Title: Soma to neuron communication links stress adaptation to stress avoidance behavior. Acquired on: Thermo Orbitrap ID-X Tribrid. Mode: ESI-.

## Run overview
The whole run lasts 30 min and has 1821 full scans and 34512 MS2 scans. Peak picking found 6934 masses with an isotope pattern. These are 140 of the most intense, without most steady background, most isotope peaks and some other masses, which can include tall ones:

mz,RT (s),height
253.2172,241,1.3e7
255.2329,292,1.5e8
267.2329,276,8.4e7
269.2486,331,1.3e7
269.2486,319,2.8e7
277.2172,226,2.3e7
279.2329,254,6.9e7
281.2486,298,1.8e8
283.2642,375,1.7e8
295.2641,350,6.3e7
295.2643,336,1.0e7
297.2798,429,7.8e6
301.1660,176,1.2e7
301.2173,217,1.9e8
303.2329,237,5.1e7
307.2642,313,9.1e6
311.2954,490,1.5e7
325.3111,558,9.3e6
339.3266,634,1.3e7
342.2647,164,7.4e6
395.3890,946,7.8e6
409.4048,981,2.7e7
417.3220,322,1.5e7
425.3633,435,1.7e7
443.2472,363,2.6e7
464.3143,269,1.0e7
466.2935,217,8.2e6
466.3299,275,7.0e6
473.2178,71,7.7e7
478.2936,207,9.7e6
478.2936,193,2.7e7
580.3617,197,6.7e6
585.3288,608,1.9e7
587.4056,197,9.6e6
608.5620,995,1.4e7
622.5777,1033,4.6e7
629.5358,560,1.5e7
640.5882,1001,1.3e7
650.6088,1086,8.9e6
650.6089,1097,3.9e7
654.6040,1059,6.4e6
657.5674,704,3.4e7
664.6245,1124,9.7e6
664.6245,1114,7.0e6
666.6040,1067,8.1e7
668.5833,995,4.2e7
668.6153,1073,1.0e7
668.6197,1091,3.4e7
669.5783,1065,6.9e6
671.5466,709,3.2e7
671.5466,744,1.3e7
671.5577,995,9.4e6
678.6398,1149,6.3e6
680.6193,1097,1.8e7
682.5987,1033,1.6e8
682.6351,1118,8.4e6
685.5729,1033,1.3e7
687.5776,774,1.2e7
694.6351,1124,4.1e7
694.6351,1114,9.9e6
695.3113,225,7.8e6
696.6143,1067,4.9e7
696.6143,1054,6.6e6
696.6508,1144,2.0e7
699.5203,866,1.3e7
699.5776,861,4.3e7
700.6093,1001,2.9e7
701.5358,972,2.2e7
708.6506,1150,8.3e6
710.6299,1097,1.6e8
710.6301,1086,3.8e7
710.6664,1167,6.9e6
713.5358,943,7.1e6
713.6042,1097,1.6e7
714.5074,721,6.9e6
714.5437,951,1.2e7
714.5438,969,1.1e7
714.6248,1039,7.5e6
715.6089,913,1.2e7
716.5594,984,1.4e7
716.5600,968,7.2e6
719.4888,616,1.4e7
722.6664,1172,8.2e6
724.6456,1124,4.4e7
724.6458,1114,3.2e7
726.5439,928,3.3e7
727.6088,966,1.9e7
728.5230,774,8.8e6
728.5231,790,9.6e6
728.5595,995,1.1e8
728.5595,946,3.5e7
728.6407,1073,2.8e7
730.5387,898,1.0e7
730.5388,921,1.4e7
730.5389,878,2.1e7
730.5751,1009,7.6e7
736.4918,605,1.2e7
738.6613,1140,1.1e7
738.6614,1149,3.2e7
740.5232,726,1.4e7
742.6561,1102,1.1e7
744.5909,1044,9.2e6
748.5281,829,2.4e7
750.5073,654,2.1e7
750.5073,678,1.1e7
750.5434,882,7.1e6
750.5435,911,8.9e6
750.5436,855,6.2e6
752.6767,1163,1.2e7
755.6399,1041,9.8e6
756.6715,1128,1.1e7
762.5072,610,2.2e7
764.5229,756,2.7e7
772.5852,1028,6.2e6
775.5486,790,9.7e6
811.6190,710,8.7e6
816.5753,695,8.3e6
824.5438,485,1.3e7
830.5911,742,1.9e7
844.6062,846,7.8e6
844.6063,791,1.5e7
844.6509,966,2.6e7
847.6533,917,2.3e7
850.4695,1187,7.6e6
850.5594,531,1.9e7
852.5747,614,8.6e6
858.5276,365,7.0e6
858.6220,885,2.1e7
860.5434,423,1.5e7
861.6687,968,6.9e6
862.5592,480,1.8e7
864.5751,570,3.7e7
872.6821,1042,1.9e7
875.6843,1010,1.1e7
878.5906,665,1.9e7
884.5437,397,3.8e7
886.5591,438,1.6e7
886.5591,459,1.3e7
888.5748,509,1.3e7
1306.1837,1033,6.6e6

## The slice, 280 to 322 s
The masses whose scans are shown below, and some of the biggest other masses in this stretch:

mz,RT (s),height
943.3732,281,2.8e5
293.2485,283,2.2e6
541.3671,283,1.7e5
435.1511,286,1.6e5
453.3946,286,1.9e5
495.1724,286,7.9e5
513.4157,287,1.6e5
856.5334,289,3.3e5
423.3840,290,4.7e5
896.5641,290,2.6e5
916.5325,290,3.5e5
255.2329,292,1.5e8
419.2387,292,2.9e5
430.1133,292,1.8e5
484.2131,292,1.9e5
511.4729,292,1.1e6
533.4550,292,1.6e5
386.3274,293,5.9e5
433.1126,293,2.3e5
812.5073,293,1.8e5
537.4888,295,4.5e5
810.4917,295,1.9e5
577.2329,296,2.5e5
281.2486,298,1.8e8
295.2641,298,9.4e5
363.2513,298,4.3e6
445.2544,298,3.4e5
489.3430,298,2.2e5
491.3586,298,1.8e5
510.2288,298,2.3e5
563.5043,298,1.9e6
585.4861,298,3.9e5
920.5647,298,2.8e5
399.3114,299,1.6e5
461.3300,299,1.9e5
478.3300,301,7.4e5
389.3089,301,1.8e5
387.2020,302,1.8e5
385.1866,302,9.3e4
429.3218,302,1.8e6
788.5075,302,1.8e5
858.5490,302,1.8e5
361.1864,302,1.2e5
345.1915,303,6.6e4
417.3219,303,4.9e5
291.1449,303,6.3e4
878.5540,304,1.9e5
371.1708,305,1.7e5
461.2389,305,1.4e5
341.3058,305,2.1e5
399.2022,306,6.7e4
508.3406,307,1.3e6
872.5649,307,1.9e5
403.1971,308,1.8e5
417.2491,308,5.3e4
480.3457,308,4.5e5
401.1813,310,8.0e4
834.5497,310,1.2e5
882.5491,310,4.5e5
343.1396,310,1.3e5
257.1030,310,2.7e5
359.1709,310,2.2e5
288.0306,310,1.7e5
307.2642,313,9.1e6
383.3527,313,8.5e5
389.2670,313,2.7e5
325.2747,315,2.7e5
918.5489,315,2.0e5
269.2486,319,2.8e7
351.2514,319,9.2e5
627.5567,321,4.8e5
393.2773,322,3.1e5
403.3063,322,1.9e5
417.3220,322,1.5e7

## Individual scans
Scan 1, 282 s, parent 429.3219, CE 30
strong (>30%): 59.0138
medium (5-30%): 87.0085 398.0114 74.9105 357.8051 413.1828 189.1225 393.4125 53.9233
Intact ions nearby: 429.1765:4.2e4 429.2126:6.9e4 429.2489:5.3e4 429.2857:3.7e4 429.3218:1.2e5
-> Tentative composition C24H45O6-. (p = 0.53) The spectrum may be mixed.
Annotated peaks:
59.0138 C2H3O2-
87.0085 C3H3O3-

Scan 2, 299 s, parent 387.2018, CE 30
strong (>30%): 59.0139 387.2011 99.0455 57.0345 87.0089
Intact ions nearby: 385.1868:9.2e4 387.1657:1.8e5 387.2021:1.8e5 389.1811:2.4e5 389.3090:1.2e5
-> Ion formula C19H31O8-; adduct and structure open. (p = 1.00).
Annotated peaks:
57.0345 C3H5O-
59.0139 C2H3O2-
87.0089 C3H3O3-
99.0455 C5H7O2-
387.2011 C19H31O8- (precursor)

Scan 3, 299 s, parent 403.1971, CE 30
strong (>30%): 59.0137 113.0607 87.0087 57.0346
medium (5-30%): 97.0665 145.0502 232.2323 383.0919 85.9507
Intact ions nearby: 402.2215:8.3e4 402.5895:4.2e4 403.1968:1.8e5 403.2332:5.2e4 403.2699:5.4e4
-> Ion formula C19H31O9-; adduct and structure open. (p = 0.96).
Annotated peaks:
57.0346 C3H5O-
59.0137 C2H3O2-
87.0087 C3H3O3-
97.0665 C6H9O-
113.0607 C6H9O2-
145.0502 C6H9O4-

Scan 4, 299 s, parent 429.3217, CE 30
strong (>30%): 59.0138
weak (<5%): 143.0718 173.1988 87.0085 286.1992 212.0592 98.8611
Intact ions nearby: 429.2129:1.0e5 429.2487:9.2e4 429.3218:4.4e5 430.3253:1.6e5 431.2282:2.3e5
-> Tentative composition C24H45O6-. (p = 0.68).
Annotated peaks:
59.0138 C2H3O2-
Structure candidates for C24H46O6 [M-H]-, most likely first:
0.15 Sorbitan stearate, CCCCCCCCCCCCCCCCCC(=O)OCC(O)C1OCC(O)C1O
0.85 other

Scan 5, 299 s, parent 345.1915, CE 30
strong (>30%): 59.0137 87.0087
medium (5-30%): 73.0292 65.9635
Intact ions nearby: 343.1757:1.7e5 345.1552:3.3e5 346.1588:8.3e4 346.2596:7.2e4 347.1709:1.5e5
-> Ion formula C17H29O7-; adduct and structure open. (p = 0.95).
Annotated peaks:
59.0137 C2H3O2-
73.0292 C3H5O2-
87.0087 C3H3O3-

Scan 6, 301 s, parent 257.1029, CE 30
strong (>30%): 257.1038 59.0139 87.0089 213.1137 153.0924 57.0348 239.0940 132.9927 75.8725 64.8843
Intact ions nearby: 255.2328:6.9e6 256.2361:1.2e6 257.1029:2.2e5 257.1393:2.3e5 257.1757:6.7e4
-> Ion formula C12H17O6-; adduct and structure open. (p = 0.97).
Annotated peaks:
57.0348 C3H5O-
59.0139 C2H3O2-
87.0089 C3H3O3-
153.0924 C9H13O2-
213.1137 C11H17O4- loss of CO2
257.1038 C12H17O6- (precursor)

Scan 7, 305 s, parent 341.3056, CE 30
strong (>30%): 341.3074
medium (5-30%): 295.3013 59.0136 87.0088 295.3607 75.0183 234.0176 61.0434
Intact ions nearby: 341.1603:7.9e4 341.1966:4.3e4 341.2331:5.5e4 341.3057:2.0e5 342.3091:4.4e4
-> Ion formula C21H41O3-; adduct and structure open. (p = 1.00). Class: Fatty Acyls.
Annotated peaks:
59.0136 C2H3O2-
87.0088 C3H3O3-
295.3013 C20H39O- loss of CH2O2
341.3074 C21H41O3- (precursor)

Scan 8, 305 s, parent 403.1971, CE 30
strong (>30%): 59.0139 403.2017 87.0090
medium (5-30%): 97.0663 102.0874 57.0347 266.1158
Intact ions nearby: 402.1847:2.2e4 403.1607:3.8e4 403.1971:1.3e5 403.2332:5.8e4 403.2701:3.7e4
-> Ion formula C19H31O9-; adduct and structure open. (p = 1.00).
Annotated peaks:
57.0347 C3H5O-
59.0139 C2H3O2-
87.0090 C3H3O3-
97.0663 C6H9O-
266.1158 C14H18O5-•
403.2017 C19H31O9- (precursor)

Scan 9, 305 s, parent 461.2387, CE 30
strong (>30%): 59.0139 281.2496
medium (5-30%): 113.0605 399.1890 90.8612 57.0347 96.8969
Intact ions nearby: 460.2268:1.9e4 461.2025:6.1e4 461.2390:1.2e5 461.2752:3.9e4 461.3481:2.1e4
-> Ion formula C22H37O10-; adduct and structure open. (p = 0.92).
Annotated peaks:
57.0347 C3H5O-
59.0139 C2H3O2-
113.0605 C6H9O2-

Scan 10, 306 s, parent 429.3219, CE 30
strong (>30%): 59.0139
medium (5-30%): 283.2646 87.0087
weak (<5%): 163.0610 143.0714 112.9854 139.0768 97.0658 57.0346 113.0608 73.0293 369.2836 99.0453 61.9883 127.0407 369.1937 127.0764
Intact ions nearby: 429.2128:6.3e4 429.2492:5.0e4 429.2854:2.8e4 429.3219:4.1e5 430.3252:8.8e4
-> Tentative composition C24H45O6-. (p = 0.68).
Annotated peaks:
59.0139 C2H3O2-
87.0087 C3H3O3-
283.2646 C18H35O2-

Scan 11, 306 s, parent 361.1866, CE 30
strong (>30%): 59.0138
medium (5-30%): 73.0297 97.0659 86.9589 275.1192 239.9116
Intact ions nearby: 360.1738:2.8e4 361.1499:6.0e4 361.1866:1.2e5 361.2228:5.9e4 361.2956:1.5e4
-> Ion formula C17H29O8-; adduct and structure open. (p = 0.98).
Annotated peaks:
59.0138 C2H3O2-
73.0297 C3H5O2-
97.0659 C6H9O-

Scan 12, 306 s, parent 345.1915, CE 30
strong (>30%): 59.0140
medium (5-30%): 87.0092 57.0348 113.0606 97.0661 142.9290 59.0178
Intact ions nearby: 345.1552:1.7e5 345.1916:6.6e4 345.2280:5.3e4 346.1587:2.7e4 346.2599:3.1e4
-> Ion formula C17H29O7-; adduct and structure open. (p = 0.98).
Annotated peaks:
57.0348 C3H5O-
59.0140 C2H3O2-
87.0092 C3H3O3-
97.0661 C6H9O-
113.0606 C6H9O2-

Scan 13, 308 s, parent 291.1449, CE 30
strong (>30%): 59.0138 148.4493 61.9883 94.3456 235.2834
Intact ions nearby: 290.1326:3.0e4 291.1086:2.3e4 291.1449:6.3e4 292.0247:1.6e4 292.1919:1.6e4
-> Ion formula C13H23O7-; adduct and structure open. Another ion of the same compound would help confirm this. Some main peaks are unassigned, so the spectrum may be mixed.

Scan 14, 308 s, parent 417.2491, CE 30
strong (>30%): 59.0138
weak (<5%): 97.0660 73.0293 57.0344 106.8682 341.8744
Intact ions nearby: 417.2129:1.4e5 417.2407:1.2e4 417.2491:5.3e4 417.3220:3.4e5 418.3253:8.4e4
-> Tentative composition C21H37O8-. (p = 0.85) The spectrum may be mixed.
Annotated peaks:
59.0138 C2H3O2-
97.0660 C6H9O-

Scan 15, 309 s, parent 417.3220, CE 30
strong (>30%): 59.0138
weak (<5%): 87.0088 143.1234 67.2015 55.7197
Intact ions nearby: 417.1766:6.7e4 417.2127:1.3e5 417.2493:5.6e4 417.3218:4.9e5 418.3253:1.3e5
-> Tentative composition C23H45O6-. (p = 0.88).
Annotated peaks:
59.0138 C2H3O2-

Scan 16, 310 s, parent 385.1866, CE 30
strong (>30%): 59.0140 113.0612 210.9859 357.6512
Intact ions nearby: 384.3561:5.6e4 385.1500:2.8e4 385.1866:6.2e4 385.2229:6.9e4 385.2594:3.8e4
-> Tentative composition C19H29O8-. (p = 0.83) The spectrum may be mixed.
Annotated peaks:
59.0140 C2H3O2-
113.0612 C6H9O2-

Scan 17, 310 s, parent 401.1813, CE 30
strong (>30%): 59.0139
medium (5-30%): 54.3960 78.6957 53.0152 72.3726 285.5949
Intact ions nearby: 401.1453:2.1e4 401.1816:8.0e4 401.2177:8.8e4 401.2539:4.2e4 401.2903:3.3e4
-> Tentative composition C19H29O9-. This scan alone may not settle the call. Some main peaks are unassigned, so the spectrum may be mixed. The spectrum may be mixed.

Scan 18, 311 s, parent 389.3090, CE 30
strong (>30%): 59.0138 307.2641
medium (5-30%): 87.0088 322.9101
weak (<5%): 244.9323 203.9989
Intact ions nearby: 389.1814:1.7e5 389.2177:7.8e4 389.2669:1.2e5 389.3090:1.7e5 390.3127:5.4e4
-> Candidate ion formulas, none certain: C22H45O3S- 0.34. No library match. The spectrum may be mixed.

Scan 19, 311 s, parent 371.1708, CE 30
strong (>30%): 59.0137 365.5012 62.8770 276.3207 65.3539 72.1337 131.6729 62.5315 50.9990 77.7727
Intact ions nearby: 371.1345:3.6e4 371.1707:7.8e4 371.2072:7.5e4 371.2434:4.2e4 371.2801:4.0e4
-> Tentative composition C18H27O8-. Some main peaks are unassigned, so the spectrum may be mixed. The spectrum may be mixed.

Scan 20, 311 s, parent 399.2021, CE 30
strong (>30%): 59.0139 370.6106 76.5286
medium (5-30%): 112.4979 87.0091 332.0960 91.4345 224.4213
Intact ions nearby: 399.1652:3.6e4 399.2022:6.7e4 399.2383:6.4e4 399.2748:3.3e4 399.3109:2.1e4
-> Ion formula C20H31O8-; adduct and structure open. Some main peaks are unassigned, so the spectrum may be mixed. The spectrum may be mixed.

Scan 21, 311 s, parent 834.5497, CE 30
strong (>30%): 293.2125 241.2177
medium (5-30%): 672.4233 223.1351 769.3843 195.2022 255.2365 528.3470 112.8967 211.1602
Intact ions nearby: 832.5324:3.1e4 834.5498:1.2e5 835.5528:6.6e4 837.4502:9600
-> Tentative composition C43H81NO12P-. (p = 0.71). Class: Glycerophospholipids.
Annotated peaks:
241.2177 C15H29O2-
293.2125 C18H29O3-
528.3470 C28H51NO6P-
672.4233 C35H63NO9P-

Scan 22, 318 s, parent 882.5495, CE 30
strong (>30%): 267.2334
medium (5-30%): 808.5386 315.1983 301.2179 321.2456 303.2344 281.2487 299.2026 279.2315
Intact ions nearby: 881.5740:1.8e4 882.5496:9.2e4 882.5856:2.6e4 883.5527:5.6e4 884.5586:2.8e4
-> Tentative composition C47H81NO12P-. (p = 0.79). Class: Glycerophospholipids.
Annotated peaks:
267.2334 C17H31O2-
281.2487 C18H33O2-
299.2026 C20H27O2-
301.2179 C20H29O2-
315.1983 C23H25N-•
321.2456 C23H31N-•

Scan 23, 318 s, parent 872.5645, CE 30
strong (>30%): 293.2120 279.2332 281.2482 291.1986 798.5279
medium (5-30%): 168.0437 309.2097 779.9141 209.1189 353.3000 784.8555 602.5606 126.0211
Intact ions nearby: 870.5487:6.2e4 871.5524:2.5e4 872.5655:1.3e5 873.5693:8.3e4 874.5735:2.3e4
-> Tentative composition C46H83NO12P-. (p = 0.63).
Annotated peaks:
168.0437 C4H11NO4P-
209.1189 C12H17O3-
279.2332 C18H31O2-
281.2482 C18H33O2-
291.1986 C21H25N-•
293.2120 C18H29O3-
309.2097 C21H27NO-•
798.5279 C43H77NO10P- loss of C3H6O2

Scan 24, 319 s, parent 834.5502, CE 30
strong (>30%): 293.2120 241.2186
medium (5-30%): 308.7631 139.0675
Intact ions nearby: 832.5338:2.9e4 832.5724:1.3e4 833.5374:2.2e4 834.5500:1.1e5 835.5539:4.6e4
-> Tentative composition C43H81NO12P-. (p = 0.69). Class: Glycerophospholipids. This scan alone may not settle the call.
Annotated peaks:
293.2120 C18H29O3-

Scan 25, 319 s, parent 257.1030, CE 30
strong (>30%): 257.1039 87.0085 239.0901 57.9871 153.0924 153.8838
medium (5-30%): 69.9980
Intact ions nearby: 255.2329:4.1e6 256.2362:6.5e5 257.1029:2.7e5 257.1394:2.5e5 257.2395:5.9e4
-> Ion formula C12H17O6-; adduct and structure open. This scan alone may not settle the call. The spectrum may be mixed.

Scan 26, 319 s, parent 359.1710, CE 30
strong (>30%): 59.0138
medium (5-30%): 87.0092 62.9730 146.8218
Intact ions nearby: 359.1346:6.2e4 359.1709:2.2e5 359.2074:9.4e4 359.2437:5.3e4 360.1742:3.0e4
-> Tentative composition C17H27O8-. (p = 0.72).
Annotated peaks:
59.0138 C2H3O2-
87.0092 C3H3O3-

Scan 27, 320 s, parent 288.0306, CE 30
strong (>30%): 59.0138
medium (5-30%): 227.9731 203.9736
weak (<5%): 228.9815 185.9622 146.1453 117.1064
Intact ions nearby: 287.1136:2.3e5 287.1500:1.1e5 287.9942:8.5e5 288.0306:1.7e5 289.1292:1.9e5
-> Candidate ion formulas, none certain: C11H12Cl2N3O2- 0.58. The first would be C11H13Cl2N3O2 as [M-H]-. If C11H12Cl2N3O2-: fragment formulas: 227.9731 C8H4Cl2N3O-, 203.9736 C6H4Cl2N3O-, 59.0138 C2H3O2-. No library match. The spectrum may be mixed.

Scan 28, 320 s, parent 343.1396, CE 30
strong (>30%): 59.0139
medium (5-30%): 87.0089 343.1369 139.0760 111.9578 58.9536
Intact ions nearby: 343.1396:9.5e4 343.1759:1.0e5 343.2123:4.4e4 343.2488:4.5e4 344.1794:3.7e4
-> Tentative composition C16H23O8-. (p = 0.85) The spectrum may be mixed.
Annotated peaks:
59.0139 C2H3O2-
87.0089 C3H3O3-
139.0760 C8H11O2-
343.1369 C16H23O8- (precursor)

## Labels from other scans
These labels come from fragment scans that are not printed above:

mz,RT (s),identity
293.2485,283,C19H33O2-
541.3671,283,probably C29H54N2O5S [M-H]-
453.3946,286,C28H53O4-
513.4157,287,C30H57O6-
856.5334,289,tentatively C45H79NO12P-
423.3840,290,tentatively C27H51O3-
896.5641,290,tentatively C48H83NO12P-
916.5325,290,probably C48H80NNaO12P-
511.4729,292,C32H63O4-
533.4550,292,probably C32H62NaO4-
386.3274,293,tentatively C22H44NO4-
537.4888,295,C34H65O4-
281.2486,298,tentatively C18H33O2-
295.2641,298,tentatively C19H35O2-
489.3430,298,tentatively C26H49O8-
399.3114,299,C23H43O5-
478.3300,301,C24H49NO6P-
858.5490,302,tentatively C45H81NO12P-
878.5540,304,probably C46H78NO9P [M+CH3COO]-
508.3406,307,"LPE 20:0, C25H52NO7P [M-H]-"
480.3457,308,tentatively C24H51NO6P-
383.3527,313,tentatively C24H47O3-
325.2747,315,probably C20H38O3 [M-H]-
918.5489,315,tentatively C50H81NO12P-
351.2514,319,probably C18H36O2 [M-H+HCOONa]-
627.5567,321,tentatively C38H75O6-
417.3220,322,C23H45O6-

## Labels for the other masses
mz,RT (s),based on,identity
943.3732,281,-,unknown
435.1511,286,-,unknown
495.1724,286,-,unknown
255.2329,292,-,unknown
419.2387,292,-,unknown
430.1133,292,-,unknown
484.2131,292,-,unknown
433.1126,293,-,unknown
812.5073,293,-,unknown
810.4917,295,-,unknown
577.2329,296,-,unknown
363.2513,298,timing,probably [M-H+CH3COONa]- of the molecule that gives 281.2486 (tentatively C18H34O2)
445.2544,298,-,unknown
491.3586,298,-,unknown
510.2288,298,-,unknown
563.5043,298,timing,probably [2M-H]- of the molecule that gives 281.2486 (tentatively C18H34O2)
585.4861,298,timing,probably [2M+Na-2H]- of the molecule that gives 281.2486 (tentatively C18H34O2)
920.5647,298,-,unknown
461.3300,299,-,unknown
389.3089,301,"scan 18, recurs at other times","unknown (perhaps background, or a peak's tail)"
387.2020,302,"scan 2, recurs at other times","C19H31O8- (perhaps background, or a peak's tail)"
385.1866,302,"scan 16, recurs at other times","tentatively C19H29O8- (the spectrum may be mixed) (perhaps background, or a peak's tail)"
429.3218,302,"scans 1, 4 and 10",tentatively C24H45O6- (the spectrum may be mixed)
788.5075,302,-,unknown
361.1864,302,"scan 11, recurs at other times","C17H29O8- (perhaps background, or a peak's tail)"
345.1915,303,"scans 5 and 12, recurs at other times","C17H29O7- (perhaps background, or a peak's tail)"
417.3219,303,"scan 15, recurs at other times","tentatively C23H45O6- (perhaps background, or a peak's tail)"
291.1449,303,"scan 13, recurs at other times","probably C13H23O7- (the spectrum may be mixed) (perhaps background, or a peak's tail)"
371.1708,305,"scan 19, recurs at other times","tentatively C18H27O8- (the spectrum may be mixed) (perhaps background, or a peak's tail)"
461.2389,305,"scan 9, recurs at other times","C22H37O10- (perhaps background, or a peak's tail)"
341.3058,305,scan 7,C21H41O3-
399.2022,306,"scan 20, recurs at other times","probably C20H31O8- (the spectrum may be mixed) (perhaps background, or a peak's tail)"
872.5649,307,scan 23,tentatively C46H83NO12P-
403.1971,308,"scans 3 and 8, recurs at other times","C19H31O9- (perhaps background, or a peak's tail)"
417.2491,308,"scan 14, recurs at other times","tentatively C21H37O8- (the spectrum may be mixed) (perhaps background, or a peak's tail)"
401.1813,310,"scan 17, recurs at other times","tentatively C19H29O9- (the spectrum may be mixed) (perhaps background, or a peak's tail)"
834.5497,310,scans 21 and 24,tentatively C43H81NO12P-
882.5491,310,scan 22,tentatively C47H81NO12P-
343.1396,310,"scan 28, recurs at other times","tentatively C16H23O8- (the spectrum may be mixed) (perhaps background, or a peak's tail)"
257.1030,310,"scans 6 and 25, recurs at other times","C12H17O6- (perhaps background, or a peak's tail)"
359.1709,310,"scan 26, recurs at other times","tentatively C17H27O8- (perhaps background, or a peak's tail)"
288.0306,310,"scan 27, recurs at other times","unknown (perhaps background, or a peak's tail)"
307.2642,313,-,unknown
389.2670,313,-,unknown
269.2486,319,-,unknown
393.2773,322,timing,probably [M+Cl]- of the molecule that gives 417.3220 (C21H42O4)
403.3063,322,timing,probably [M+HCOO]- of the molecule that gives 417.3220 (C21H42O4)

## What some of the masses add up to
- At 298 s, 4 masses probably come from one molecule, C18H34O2: 281.2486 [M-H]-, 363.2513 [M-H+CH3COONa]-, 563.5043 [2M-H]- and 585.4861 [2M+Na-2H]-.
- At 322 s, 3 masses probably come from one molecule, C21H42O4: 417.3220 [M+CH3COO]-, 403.3063 [M+HCOO]- and 393.2773 [M+Cl]-.